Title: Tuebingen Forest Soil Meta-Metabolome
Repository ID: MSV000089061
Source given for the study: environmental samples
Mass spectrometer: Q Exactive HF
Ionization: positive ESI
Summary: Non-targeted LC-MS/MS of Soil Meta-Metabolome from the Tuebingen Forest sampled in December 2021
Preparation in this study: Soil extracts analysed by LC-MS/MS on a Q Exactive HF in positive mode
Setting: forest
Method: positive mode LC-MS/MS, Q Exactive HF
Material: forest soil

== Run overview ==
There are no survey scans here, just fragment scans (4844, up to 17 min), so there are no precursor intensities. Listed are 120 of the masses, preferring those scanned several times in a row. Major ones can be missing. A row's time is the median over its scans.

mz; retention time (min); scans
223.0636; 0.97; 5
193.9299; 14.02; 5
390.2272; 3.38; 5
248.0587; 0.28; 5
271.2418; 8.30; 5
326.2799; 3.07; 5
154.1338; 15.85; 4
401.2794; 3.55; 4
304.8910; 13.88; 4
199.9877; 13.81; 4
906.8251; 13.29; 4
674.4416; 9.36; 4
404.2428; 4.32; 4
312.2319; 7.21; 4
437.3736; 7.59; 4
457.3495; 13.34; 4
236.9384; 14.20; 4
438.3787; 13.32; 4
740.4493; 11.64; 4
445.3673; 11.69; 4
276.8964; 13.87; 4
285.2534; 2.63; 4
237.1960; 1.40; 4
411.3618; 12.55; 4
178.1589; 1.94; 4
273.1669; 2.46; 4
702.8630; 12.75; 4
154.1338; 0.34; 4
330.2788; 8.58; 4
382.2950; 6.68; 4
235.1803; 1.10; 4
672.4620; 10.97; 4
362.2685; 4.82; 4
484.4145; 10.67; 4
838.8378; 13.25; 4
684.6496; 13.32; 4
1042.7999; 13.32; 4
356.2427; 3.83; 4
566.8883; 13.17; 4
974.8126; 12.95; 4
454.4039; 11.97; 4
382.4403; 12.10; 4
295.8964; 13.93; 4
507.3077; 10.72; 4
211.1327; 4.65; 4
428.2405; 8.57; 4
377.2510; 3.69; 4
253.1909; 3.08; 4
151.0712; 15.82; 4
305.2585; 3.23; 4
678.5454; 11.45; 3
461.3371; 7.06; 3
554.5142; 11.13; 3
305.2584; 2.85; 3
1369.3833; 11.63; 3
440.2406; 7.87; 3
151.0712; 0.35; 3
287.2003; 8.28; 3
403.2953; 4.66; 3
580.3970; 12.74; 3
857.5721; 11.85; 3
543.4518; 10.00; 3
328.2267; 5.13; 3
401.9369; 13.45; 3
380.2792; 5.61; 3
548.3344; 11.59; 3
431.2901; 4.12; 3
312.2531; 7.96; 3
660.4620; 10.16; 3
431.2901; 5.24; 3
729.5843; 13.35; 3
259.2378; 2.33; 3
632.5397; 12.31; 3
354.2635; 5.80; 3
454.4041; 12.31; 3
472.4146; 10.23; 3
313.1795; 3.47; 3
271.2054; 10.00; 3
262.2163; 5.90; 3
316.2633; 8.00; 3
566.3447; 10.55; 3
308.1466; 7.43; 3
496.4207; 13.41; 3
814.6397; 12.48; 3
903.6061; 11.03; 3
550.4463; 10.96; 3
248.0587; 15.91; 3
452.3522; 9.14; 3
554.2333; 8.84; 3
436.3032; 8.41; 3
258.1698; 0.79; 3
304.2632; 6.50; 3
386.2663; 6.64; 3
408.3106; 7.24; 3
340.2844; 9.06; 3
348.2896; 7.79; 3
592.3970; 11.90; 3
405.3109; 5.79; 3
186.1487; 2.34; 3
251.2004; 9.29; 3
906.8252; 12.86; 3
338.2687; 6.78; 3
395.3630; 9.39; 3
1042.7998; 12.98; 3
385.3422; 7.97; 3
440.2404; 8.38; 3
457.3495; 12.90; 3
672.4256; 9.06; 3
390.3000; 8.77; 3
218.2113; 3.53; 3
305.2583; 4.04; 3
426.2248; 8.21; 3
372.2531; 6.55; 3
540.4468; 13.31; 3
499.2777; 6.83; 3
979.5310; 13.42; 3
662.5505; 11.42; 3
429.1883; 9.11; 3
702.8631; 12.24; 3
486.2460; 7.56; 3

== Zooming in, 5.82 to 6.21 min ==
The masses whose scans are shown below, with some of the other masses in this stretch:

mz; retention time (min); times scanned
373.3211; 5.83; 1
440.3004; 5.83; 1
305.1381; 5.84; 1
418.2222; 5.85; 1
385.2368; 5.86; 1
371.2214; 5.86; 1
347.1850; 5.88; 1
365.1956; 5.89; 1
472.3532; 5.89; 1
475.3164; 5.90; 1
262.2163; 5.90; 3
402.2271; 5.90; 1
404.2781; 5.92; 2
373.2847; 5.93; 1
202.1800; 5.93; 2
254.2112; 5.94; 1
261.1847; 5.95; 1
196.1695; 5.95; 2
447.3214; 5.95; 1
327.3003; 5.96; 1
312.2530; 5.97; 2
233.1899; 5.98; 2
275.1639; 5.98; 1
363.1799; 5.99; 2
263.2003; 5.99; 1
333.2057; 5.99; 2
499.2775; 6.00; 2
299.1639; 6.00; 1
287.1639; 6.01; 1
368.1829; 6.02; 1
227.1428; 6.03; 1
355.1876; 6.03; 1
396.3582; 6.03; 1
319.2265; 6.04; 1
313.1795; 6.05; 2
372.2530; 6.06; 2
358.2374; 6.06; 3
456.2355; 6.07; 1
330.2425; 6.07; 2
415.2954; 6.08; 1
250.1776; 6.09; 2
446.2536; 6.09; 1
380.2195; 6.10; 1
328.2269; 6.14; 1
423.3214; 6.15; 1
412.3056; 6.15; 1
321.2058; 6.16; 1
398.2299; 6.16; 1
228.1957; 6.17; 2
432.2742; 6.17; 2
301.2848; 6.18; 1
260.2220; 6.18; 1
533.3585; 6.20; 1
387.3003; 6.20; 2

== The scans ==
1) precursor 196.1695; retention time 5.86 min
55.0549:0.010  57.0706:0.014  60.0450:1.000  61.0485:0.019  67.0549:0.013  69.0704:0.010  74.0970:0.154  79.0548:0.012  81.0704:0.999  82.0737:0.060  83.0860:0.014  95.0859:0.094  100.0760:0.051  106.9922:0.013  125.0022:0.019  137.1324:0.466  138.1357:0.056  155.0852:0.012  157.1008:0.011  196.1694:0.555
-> Ion C12H22NO+, likely [M+H]+ of C12H21NO; structure open.
Structure candidates for C12H21NO [M+H]+, most likely first: 0.33 N-(2,3,3-trimethyl-2-bicyclo[2.2.1]heptanyl)acetamide, CC(=O)NC1(C)C2CCC(C2)C1(C)C; 0.07 N-[2-(4-methylcyclohex-3-en-1-yl)propan-2-yl]acetamide, CC(=O)NC(C)(C)C1CC=C(C)CC1; 0.05 N-(1,3,3-trimethyl-2-bicyclo[2.2.1]heptanyl)acetamide, CC(=O)NC1C2(C)CCC(C2)C1(C)C; 0.05 N-(1,7,7-trimethyl-2-bicyclo[2.2.1]heptanyl)acetamide, CC(=O)NC1CC2CCC1(C)C2(C)C; 0.04 CC(=O)NC12CCC(C1)C(C)(C)C2C; 0.46 other
Annotated peaks: 196.1694 C12H22NO+ precursor; 137.1324 C10H17+ (C2H5NO lost); 100.0760 C5H10NO+ (C7H12 lost); 95.0859 C7H11+ (C5H11NO lost); 81.0704 C6H9+ (C6H13NO lost); 74.0970 C4H12N+ (C8H10O lost); 60.0450 C2H6NO+ (C10H16 lost)

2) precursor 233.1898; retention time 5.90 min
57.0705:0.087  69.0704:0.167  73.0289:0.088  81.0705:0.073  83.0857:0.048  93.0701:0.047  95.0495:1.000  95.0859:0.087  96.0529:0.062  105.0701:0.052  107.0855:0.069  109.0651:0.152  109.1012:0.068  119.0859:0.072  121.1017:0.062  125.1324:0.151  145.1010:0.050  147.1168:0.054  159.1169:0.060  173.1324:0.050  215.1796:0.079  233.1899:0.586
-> Ion formula C16H25O+; adduct and structure open.
Annotated peaks: 233.1899 C16H25O+ precursor; 215.1796 C16H23+ (H2O lost); 125.1324 C9H17+ (C7H8O lost); 119.0859 C9H11+ (C7H14O lost); 109.1012 C8H13+ (C8H12O lost); 109.0651 C7H9O+ (C9H16 lost); 107.0855 C8H11+ (C8H14O lost); 105.0701 C8H9+ (C8H16O lost); 95.0859 C7H11+ (C9H14O lost); 95.0495 C6H7O+ (C10H18 lost); 93.0701 C7H9+ (C9H16O lost); 83.0857 C6H11+ (C10H14O lost); 81.0705 C6H9+ (C10H16O lost); 69.0704 C5H9+ (C11H16O lost); 57.0705 C4H9+ (C12H16O lost)

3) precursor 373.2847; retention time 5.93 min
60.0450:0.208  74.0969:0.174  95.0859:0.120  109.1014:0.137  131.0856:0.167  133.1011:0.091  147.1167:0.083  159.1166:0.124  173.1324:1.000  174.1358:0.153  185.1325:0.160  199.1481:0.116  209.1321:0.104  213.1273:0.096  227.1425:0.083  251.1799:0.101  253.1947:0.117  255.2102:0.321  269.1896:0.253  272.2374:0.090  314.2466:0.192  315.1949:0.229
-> Ion formula C23H37N2O2+; adduct and structure open. This ion alone may not settle the call.
Annotated peaks: 272.2374 C19H30N+ (C4H7NO2 lost); 269.1896 C19H25O+ (C4H12N2O lost); 255.2102 C19H27+ (C4H10N2O2 lost); 253.1947 C19H25+ (C4H12N2O2 lost); 227.1425 C16H19O+ (C7H18N2O lost); 213.1273 C15H17O+ (C8H20N2O lost); 199.1481 C15H19+ (C8H18N2O2 lost); 185.1325 C14H17+ (C9H20N2O2 lost); 109.1014 C8H13+; 95.0859 C7H11+; 74.0969 C4H12N+; 60.0450 C2H6NO+

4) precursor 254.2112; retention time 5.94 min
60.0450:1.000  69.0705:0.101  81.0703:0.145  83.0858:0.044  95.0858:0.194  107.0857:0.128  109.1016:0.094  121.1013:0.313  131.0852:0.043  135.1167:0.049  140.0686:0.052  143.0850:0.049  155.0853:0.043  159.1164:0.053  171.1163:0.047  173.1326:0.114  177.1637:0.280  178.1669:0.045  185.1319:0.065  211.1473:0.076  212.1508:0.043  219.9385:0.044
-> Ion formula C15H28NO2+; adduct and structure open.
Annotated peaks: 177.1637 C13H21+ (C2H7NO2 lost); 109.1016 C8H13+ (C7H15NO2 lost); 107.0857 C8H11+ (C7H17NO2 lost); 95.0858 C7H11+ (C8H17NO2 lost); 83.0858 C6H11+ (C9H17NO2 lost); 81.0703 C6H9+ (C9H19NO2 lost); 69.0705 C5H9+ (C10H19NO2 lost); 60.0450 C2H6NO+ (C13H22O lost)

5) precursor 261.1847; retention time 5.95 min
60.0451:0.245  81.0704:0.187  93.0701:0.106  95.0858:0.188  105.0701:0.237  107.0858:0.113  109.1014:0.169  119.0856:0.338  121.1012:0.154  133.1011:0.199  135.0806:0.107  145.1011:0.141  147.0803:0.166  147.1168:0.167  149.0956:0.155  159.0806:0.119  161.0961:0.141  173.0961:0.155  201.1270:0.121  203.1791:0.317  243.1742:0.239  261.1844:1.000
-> Ion formula C17H25O2+; adduct and structure open.
Annotated peaks: 261.1844 C17H25O2+ precursor; 243.1742 C17H23O+ (H2O lost); 203.1791 C15H23+ (C2H2O2 lost); 201.1270 C14H17O+ (C3H8O lost); 173.0961 C12H13O+ (C5H12O lost); 161.0961 C11H13O+ (C6H12O lost); 159.0806 C11H11O+ (C6H14O lost); 149.0956 C10H13O+ (C7H12O lost); 147.0803 C10H11O+ (C7H14O lost); 135.0806 C9H11O+ (C8H14O lost); 119.0856 C9H11+ (C8H14O2 lost); 109.1014 C8H13+ (C9H12O2 lost); 107.0858 C8H11+ (C9H14O2 lost); 105.0701 C8H9+ (C9H16O2 lost); 95.0858 C7H11+ (C10H14O2 lost); 93.0701 C7H9+ (C10H16O2 lost); 81.0704 C6H9+ (C11H16O2 lost)

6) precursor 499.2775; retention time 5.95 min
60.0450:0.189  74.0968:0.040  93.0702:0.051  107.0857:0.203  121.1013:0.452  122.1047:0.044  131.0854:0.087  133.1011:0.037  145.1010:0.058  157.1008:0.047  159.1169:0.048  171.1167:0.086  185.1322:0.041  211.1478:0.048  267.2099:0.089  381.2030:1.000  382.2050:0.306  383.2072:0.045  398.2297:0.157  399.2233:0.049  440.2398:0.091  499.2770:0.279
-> By mass alone: 171.1167 C13H15+, 107.0857 C8H11+, 93.0702 C7H9+.

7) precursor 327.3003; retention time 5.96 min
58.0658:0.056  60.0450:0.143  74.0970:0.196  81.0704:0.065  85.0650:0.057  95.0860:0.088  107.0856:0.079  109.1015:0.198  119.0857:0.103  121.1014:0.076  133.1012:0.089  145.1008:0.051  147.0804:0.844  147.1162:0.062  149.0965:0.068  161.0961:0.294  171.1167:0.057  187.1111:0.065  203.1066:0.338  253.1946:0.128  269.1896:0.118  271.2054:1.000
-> Ion formula probably C19H39N2O2+. The call may need more than this one scan.
Annotated peaks: 171.1167 C13H15+; 161.0961 C11H13O+; 149.0965 C10H13O+; 147.0804 C10H11O+; 119.0857 C9H11+; 109.1015 C8H13+; 107.0856 C8H11+; 95.0860 C7H11+; 85.0650 C5H9O+; 81.0704 C6H9+; 74.0970 C4H12N+; 60.0450 C2H6NO+; 58.0658 C3H8N+

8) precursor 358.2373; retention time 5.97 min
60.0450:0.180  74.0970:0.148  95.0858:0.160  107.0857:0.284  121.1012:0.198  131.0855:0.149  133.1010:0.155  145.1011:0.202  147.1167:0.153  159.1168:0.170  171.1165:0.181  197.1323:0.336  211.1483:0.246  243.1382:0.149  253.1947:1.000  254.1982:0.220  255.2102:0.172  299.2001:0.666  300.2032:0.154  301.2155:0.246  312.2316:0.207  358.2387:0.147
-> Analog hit: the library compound | C=CC1(C)C=C2C(O)CC3C(C)(C(=O)O)CCCC3(C)C2CC1 | [M+CH3CN+H]+ | delta -2.0157 | -H2. So [M+CH3CN+H]+ of C20H28O3. The link is tentative.
Annotated peaks: 358.2387 C22H32NO3+ precursor; 312.2316 C21H30NO+ (CH2O2 lost); 301.2155 C20H29O2+ (C2H3NO lost); 299.2001 C20H27O2+ (C2H5NO lost); 255.2102 C19H27+ (C3H5NO3 lost); 253.1947 C19H25+ (C3H7NO3 lost); 243.1382 C16H19O2+ (C6H13NO lost); 211.1483 C16H19+ (C6H13NO3 lost); 197.1323 C15H17+ (C7H15NO3 lost); 171.1165 C13H15+ (C9H17NO3 lost); 107.0857 C8H11+; 95.0858 C7H11+

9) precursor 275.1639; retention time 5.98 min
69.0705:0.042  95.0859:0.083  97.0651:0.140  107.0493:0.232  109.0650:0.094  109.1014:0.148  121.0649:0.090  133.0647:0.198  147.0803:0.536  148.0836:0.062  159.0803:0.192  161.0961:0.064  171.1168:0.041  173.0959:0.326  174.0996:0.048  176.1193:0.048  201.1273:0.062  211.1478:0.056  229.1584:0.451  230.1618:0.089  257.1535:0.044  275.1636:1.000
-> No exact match. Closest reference: 7-hydroxy-1,4a-dimethyl-9-oxo-7-propan-2-yl-2,3,4,4b,5,6,10,10a-octahydrophenanthrene-1-carboxylic acid, CC(C)C1(O)C=C2C(=O)CC3C(C)(C(=O)O)CCCC3(C)C2CC1 ([M+H-H2O]+ 317.2111), shifted by -42.0470 (-C3H6). Ion formula C17H23O3+. Treat the relationship as a lead only.
Annotated peaks: 275.1636 C17H23O3+ precursor; 257.1535 C17H21O2+ (H2O lost); 229.1584 C16H21O+ (CH2O2 lost); 211.1478 C16H19+ (CH2O2 + H2O lost); 201.1273 C14H17O+ (C3H6O2 lost); 173.0959 C12H13O+ (C5H10O2 lost); 171.1168 C13H15+ (C4H8O3 lost); 161.0961 C11H13O+ (C6H10O2 lost); 159.0803 C11H11O+ (C6H12O2 lost); 147.0803 C10H11O+ (C7H12O2 lost); 133.0647 C9H9O+ (C8H14O2 lost); 121.0649 C8H9O+ (C9H14O2 lost); 109.1014 C8H13+ (C9H10O3 lost); 107.0493 C7H7O+ (C10H16O2 lost); 97.0651 C6H9O+ (C11H14O2 lost); 95.0859 C7H11+ (C10H12O3 lost)

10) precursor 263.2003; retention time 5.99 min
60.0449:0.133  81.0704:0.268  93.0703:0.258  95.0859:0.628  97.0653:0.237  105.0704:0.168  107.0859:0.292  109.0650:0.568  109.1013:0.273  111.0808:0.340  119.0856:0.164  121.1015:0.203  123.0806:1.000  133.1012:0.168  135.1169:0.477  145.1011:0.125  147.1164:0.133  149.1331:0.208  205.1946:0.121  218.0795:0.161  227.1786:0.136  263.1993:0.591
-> Ion C17H27O2+, likely [M+H]+ of C17H26O2; structure open.
Annotated peaks: 263.1993 C17H27O2+ precursor; 227.1786 C17H23+ (2 H2O lost); 205.1946 C15H25+ (C2H2O2 lost); 149.1331 C11H17+ (C6H10O2 lost); 123.0806 C8H11O+ (C9H16O lost); 119.0856 C9H11+ (C8H16O2 lost); 111.0808 C7H11O+ (C10H16O lost); 109.1013 C8H13+ (C9H14O2 lost); 109.0650 C7H9O+ (C10H18O lost); 107.0859 C8H11+ (C9H16O2 lost); 105.0704 C8H9+ (C9H18O2 lost); 97.0653 C6H9O+ (C11H18O lost); 95.0859 C7H11+ (C10H16O2 lost); 93.0703 C7H9+ (C10H18O2 lost); 81.0704 C6H9+ (C11H18O2 lost)

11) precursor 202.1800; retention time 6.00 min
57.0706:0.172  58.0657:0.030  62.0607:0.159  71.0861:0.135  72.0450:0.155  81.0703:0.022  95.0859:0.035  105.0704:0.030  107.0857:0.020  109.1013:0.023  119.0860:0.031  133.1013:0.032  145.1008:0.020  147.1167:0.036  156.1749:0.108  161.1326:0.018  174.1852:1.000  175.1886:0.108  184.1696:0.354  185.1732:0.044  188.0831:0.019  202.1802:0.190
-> Ion C11H24NO2+, likely [M+H]+ of C11H23NO2; structure open. Class: Carboxylic acids and derivatives.
Structure candidates for C11H23NO2 [M+H]+, most likely first: 0.19 CCCCCCCCN(C=O)CCO (in silico); 0.81 other
Annotated peaks: 202.1802 C11H24NO2+ precursor; 184.1696 C11H22NO+ (H2O lost); 174.1852 C10H24NO+ (CO lost); 156.1749 C10H22N+ (CH2O2 lost); 72.0450 C3H6NO+ (C8H18O lost); 71.0861 C5H11+ (C6H13NO2 lost); 62.0607 C2H8NO+ (C9H16O lost); 57.0706 C4H9+ (C7H15NO2 lost)

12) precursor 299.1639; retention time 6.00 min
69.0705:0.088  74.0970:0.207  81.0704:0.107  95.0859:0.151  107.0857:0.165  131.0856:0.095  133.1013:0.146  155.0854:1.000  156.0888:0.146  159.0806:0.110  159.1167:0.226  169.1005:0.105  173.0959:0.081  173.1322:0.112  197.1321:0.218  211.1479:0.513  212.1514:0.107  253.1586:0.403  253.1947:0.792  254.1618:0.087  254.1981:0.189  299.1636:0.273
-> Ion formula C19H23O3+; adduct and structure open.
Annotated peaks: 299.1636 C19H23O3+ precursor; 253.1586 C18H21O+ (CH2O2 lost); 211.1479 C16H19+ (C3H4O3 lost); 197.1321 C15H17+ (C4H6O3 lost); 173.0959 C12H13O+ (C7H10O2 lost); 169.1005 C13H13+ (C6H10O3 lost); 159.0806 C11H11O+ (C8H12O2 lost); 155.0854 C12H11+ (C7H12O3 lost); 107.0857 C8H11+ (C11H12O3 lost); 95.0859 C7H11+; 81.0704 C6H9+; 69.0705 C5H9+

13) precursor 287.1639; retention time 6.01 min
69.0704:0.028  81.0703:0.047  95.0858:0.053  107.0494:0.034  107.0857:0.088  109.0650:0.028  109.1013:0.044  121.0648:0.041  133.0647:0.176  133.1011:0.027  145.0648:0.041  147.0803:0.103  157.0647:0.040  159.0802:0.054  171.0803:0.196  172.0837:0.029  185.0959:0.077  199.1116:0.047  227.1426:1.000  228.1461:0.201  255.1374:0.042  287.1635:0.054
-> Ion formula C18H23O3+; adduct and structure open.
Annotated peaks: 287.1635 C18H23O3+ precursor; 255.1374 C17H19O2+ (CH4O lost); 227.1426 C16H19O+ (C2H4O2 lost); 199.1116 C14H15O+ (C4H8O2 lost); 185.0959 C13H13O+ (C5H10O2 lost); 171.0803 C12H11O+ (C6H12O2 lost); 159.0802 C11H11O+ (C7H12O2 lost); 157.0647 C11H9O+ (C7H14O2 lost); 147.0803 C10H11O+ (C8H12O2 lost); 145.0648 C10H9O+ (C8H14O2 lost); 133.0647 C9H9O+ (C9H14O2 lost); 121.0648 C8H9O+ (C10H14O2 lost); 109.1013 C8H13+ (C10H10O3 lost); 107.0857 C8H11+ (C10H12O3 lost); 95.0858 C7H11+ (C11H12O3 lost); 81.0703 C6H9+

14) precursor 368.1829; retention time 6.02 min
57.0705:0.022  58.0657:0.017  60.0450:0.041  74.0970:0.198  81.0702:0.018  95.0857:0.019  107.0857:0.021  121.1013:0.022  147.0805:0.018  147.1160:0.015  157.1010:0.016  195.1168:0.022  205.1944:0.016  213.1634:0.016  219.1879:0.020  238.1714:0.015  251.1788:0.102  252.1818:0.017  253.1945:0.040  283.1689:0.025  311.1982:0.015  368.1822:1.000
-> Ion C20H27NNaO4+, likely [M+Na]+ of C20H27NO4; structure open. This ion alone may not settle the call.
Annotated peaks: 368.1822 C20H27NNaO4+ precursor; 283.1689 C19H23O2+ (CH4NNaO2 lost); 253.1945 C19H25+ (CH2NNaO4 lost); 251.1788 C19H23+ (CH4NNaO4 lost); 213.1634 C16H21+ (C4H6NNaO4 lost); 205.1944 C15H25+ (C5H2NNaO4 lost); 195.1168 C15H15+ (C5H12NNaO4 lost); 157.1010 C12H13+; 147.0805 C10H11O+; 107.0857 C8H11+; 95.0857 C7H11+; 81.0702 C6H9+; 74.0970 C4H12N+; 60.0450 C2H6NO+; 58.0657 C3H8N+; 57.0705 C4H9+

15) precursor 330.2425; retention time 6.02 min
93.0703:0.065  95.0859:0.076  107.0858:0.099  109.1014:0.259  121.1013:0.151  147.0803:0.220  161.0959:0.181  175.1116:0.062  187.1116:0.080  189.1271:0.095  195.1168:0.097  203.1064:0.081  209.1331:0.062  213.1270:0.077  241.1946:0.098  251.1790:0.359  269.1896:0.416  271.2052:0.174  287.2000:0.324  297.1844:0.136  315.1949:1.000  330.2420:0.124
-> Ion formula probably C21H32NO2+.
Annotated peaks: 330.2420 C21H32NO2+ precursor; 287.2000 C19H27O2+ (C2H5N lost); 271.2052 C19H27O+ (C2H5NO lost); 269.1896 C19H25O+ (C2H7NO lost); 251.1790 C19H23+; 241.1946 C18H25+ (C3H7NO2 lost); 213.1270 C15H17O+ (C6H15NO lost); 203.1064 C13H15O2+ (C8H17N lost); 189.1271 C13H17O+ (C8H15NO lost); 187.1116 C13H15O+ (C8H17NO lost); 175.1116 C12H15O+ (C9H17NO lost); 161.0959 C11H13O+ (C10H19NO lost); 147.0803 C10H11O+ (C11H21NO lost); 109.1014 C8H13+; 107.0858 C8H11+; 95.0859 C7H11+; 93.0703 C7H9+

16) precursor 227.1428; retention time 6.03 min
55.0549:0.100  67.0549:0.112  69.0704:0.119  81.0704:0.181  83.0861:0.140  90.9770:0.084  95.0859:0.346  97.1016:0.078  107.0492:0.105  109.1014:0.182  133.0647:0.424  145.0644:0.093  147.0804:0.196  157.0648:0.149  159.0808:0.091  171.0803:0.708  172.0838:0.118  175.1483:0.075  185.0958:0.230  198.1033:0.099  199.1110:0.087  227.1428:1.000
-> Ion formula C16H19O+; adduct and structure open.
Annotated peaks: 227.1428 C16H19O+ precursor; 199.1110 C14H15O+ (C2H4 lost); 198.1033 C14H14O+•; 185.0958 C13H13O+ (C3H6 lost); 171.0803 C12H11O+ (C4H8 lost); 159.0808 C11H11O+ (C5H8 lost); 157.0648 C11H9O+ (C5H10 lost); 147.0804 C10H11O+ (C6H8 lost); 145.0644 C10H9O+ (C6H10 lost); 133.0647 C9H9O+ (C7H10 lost); 109.1014 C8H13+ (C8H6O lost); 107.0492 C7H7O+ (C9H12 lost); 97.1016 C7H13+ (C9H6O lost); 95.0859 C7H11+ (C9H8O lost); 83.0861 C6H11+ (C10H8O lost); 81.0704 C6H9+ (C10H10O lost); 69.0704 C5H9+ (C11H10O lost); 67.0549 C5H7+ (C11H12O lost); 55.0549 C4H7+ (C12H12O lost)

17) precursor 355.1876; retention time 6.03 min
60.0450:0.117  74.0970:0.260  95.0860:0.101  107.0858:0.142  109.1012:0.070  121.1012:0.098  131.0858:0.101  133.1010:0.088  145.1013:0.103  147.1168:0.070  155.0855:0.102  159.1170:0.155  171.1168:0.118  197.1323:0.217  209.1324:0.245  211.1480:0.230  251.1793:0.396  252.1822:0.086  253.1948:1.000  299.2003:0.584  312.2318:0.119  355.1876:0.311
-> Ion C20H28NaO4+, likely [M+Na]+ of C20H28O4; structure open. A better scan would help confirm this.
Annotated peaks: 355.1876 C20H28NaO4+ precursor; 253.1948 C19H25+ (CH3NaO4 lost); 251.1793 C19H23+; 211.1480 C16H19+ (C4H9NaO4 lost); 209.1324 C16H17+; 197.1323 C15H17+ (C5H11NaO4 lost); 171.1168 C13H15+ (C7H13NaO4 lost); 155.0855 C12H11+; 109.1012 C8H13+; 107.0858 C8H11+; 95.0860 C7H11+

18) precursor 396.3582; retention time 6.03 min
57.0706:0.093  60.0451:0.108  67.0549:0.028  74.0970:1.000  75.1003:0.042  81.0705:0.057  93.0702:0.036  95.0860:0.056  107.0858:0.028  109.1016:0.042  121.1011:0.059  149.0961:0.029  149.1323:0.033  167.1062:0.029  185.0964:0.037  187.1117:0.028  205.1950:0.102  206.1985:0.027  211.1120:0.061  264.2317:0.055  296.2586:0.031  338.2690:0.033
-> By mass alone: 95.0860 C7H11+.

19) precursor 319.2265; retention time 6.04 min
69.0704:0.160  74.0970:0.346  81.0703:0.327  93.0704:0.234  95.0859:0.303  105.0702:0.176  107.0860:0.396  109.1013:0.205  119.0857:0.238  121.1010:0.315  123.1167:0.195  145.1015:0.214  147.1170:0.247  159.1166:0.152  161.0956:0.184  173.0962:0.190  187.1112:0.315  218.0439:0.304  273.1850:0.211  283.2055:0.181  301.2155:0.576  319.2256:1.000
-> Ion C20H31O3+, likely [M+H]+ of C20H30O3; structure open.
Annotated peaks: 319.2256 C20H31O3+ precursor; 301.2155 C20H29O2+ (H2O lost); 283.2055 C20H27O+ (2 H2O lost); 273.1850 C18H25O2+ (C2H6O lost); 187.1112 C13H15O+ (C7H16O2 lost); 173.0962 C12H13O+ (C8H18O2 lost); 161.0956 C11H13O+ (C9H18O2 lost); 119.0857 C9H11+; 109.1013 C8H13+; 107.0860 C8H11+; 105.0702 C8H9+; 95.0859 C7H11+; 93.0704 C7H9+; 81.0703 C6H9+; 69.0704 C5H9+

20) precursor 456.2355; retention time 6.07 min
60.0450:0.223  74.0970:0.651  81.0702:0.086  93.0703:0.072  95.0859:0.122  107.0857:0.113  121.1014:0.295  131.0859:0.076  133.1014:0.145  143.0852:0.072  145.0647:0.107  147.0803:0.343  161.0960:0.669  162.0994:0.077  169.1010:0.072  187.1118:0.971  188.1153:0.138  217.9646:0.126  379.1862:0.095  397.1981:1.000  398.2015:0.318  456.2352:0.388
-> Formula candidates: C19H39NO9P+, score 0.35. By mass alone: 169.1010 C13H13+, 143.0852 C11H11+, 107.0857 C8H11+, 95.0859 C7H11+, 93.0703 C7H9+, 81.0702 C6H9+.

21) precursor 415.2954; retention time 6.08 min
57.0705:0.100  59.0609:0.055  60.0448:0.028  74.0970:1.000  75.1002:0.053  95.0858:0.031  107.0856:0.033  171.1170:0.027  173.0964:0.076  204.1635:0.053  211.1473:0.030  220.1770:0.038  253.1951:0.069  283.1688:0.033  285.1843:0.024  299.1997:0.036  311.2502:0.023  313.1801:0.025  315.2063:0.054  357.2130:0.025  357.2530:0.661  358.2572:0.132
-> Ion formula probably C25H39N2O3+. This ion alone may not settle the call.
Annotated peaks: 357.2530 C22H33N2O2+ (C3H6O lost); 315.2063 C19H27N2O2+ (C6H12O lost); 253.1951 C19H25+ (C6H14N2O3 lost); 173.0964 C12H13O+; 74.0970 C4H12N+; 59.0609 C2H7N2+; 57.0705 C4H9+

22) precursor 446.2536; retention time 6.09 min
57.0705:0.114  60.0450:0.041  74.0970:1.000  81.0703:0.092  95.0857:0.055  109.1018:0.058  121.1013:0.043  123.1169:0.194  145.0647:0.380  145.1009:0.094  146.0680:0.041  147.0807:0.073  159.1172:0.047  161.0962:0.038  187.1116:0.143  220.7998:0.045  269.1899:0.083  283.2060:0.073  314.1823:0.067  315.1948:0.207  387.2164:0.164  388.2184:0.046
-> By mass alone: 95.0857 C7H11+, 81.0703 C6H9+.

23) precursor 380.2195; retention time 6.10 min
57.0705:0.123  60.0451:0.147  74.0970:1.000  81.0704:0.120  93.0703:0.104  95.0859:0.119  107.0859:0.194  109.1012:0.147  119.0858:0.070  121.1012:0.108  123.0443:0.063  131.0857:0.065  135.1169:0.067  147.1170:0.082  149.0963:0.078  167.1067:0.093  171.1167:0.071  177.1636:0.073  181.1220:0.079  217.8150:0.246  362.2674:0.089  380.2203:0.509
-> Ion C22H31NNaO3+, likely [M+Na]+ of C22H31NO3; structure open. This ion alone may not settle the call.
Annotated peaks: 380.2203 C22H31NNaO3+ precursor; 181.1220 C11H17O2+ (C11H14NNaO lost); 177.1636 C13H21+; 171.1167 C13H15+; 167.1067 C10H15O2+; 149.0963 C10H13O+; 123.0443 C7H7O2+; 119.0858 C9H11+; 109.1012 C8H13+; 107.0859 C8H11+; 95.0859 C7H11+; 93.0703 C7H9+; 81.0704 C6H9+; 74.0970 C4H12N+; 60.0451 C2H6NO+; 57.0705 C4H9+

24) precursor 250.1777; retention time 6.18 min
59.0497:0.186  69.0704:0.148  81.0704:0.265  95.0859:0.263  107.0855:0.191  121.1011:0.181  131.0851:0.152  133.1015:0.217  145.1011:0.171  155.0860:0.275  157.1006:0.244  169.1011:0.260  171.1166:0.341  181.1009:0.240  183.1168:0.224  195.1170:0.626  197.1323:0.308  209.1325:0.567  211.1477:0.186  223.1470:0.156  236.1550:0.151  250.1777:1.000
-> Ion formula C13H25NNaO2+; adduct and structure open. This ion alone may not settle the call. Much of the strong signal is not assigned to this ion.

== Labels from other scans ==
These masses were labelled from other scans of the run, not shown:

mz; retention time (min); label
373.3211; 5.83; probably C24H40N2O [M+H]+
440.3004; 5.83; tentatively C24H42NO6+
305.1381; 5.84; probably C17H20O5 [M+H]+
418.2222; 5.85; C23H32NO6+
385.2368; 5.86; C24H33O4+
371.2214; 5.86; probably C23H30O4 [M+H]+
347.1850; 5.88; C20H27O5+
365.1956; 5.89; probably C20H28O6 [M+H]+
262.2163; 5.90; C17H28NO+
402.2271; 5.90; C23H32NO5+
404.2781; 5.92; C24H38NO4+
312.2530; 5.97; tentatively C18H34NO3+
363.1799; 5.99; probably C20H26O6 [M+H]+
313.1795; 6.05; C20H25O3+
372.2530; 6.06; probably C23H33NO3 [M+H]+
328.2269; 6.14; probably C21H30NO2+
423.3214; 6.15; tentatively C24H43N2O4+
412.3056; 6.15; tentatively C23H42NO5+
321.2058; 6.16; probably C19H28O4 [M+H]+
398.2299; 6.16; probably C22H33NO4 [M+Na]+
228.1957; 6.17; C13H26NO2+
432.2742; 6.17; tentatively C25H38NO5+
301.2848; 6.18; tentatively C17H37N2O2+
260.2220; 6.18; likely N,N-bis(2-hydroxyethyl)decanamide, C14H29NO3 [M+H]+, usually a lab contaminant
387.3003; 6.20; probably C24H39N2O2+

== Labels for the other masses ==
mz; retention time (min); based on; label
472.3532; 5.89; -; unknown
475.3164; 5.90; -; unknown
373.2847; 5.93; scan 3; probably C23H37N2O2+
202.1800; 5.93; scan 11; probably C11H23NO2 [M+H]+
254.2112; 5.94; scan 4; C15H28NO2+
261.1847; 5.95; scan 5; C17H25O2+
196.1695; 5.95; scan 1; probably C12H21NO [M+H]+
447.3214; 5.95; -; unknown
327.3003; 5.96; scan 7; tentatively C19H39N2O2+
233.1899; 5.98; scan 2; C16H25O+
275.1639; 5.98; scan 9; C17H23O3+
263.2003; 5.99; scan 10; probably C17H26O2 [M+H]+
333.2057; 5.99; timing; probably [M+H]+ of the molecule that gives 355.1876 (C20H28O4)
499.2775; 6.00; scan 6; unknown
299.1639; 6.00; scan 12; C19H23O3+
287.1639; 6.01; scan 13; C18H23O3+
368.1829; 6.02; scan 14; probably C20H27NO4 [M+Na]+
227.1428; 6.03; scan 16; C16H19O+
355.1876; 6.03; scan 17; probably C20H28O4 [M+Na]+
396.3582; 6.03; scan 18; unknown
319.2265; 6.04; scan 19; probably C20H30O3 [M+H]+
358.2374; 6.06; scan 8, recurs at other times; probably C20H28O3 [M+CH3CN+H]+ (perhaps background, or a peak's tail)
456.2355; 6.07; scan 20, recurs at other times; unknown (perhaps background, or a peak's tail)
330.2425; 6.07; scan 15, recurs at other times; tentatively C21H32NO2+ (perhaps background, or a peak's tail)
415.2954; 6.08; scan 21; tentatively C25H39N2O3+
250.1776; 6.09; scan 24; probably C13H25NNaO2+ (the spectrum may be mixed)
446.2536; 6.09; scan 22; unknown
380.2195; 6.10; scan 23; probably C22H31NO3 [M+Na]+
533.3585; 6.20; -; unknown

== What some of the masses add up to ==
- At 6.03 min, 2 masses probably come from one molecule, C20H28O4: 355.1876 [M+Na]+ and 333.2057 [M+H]+.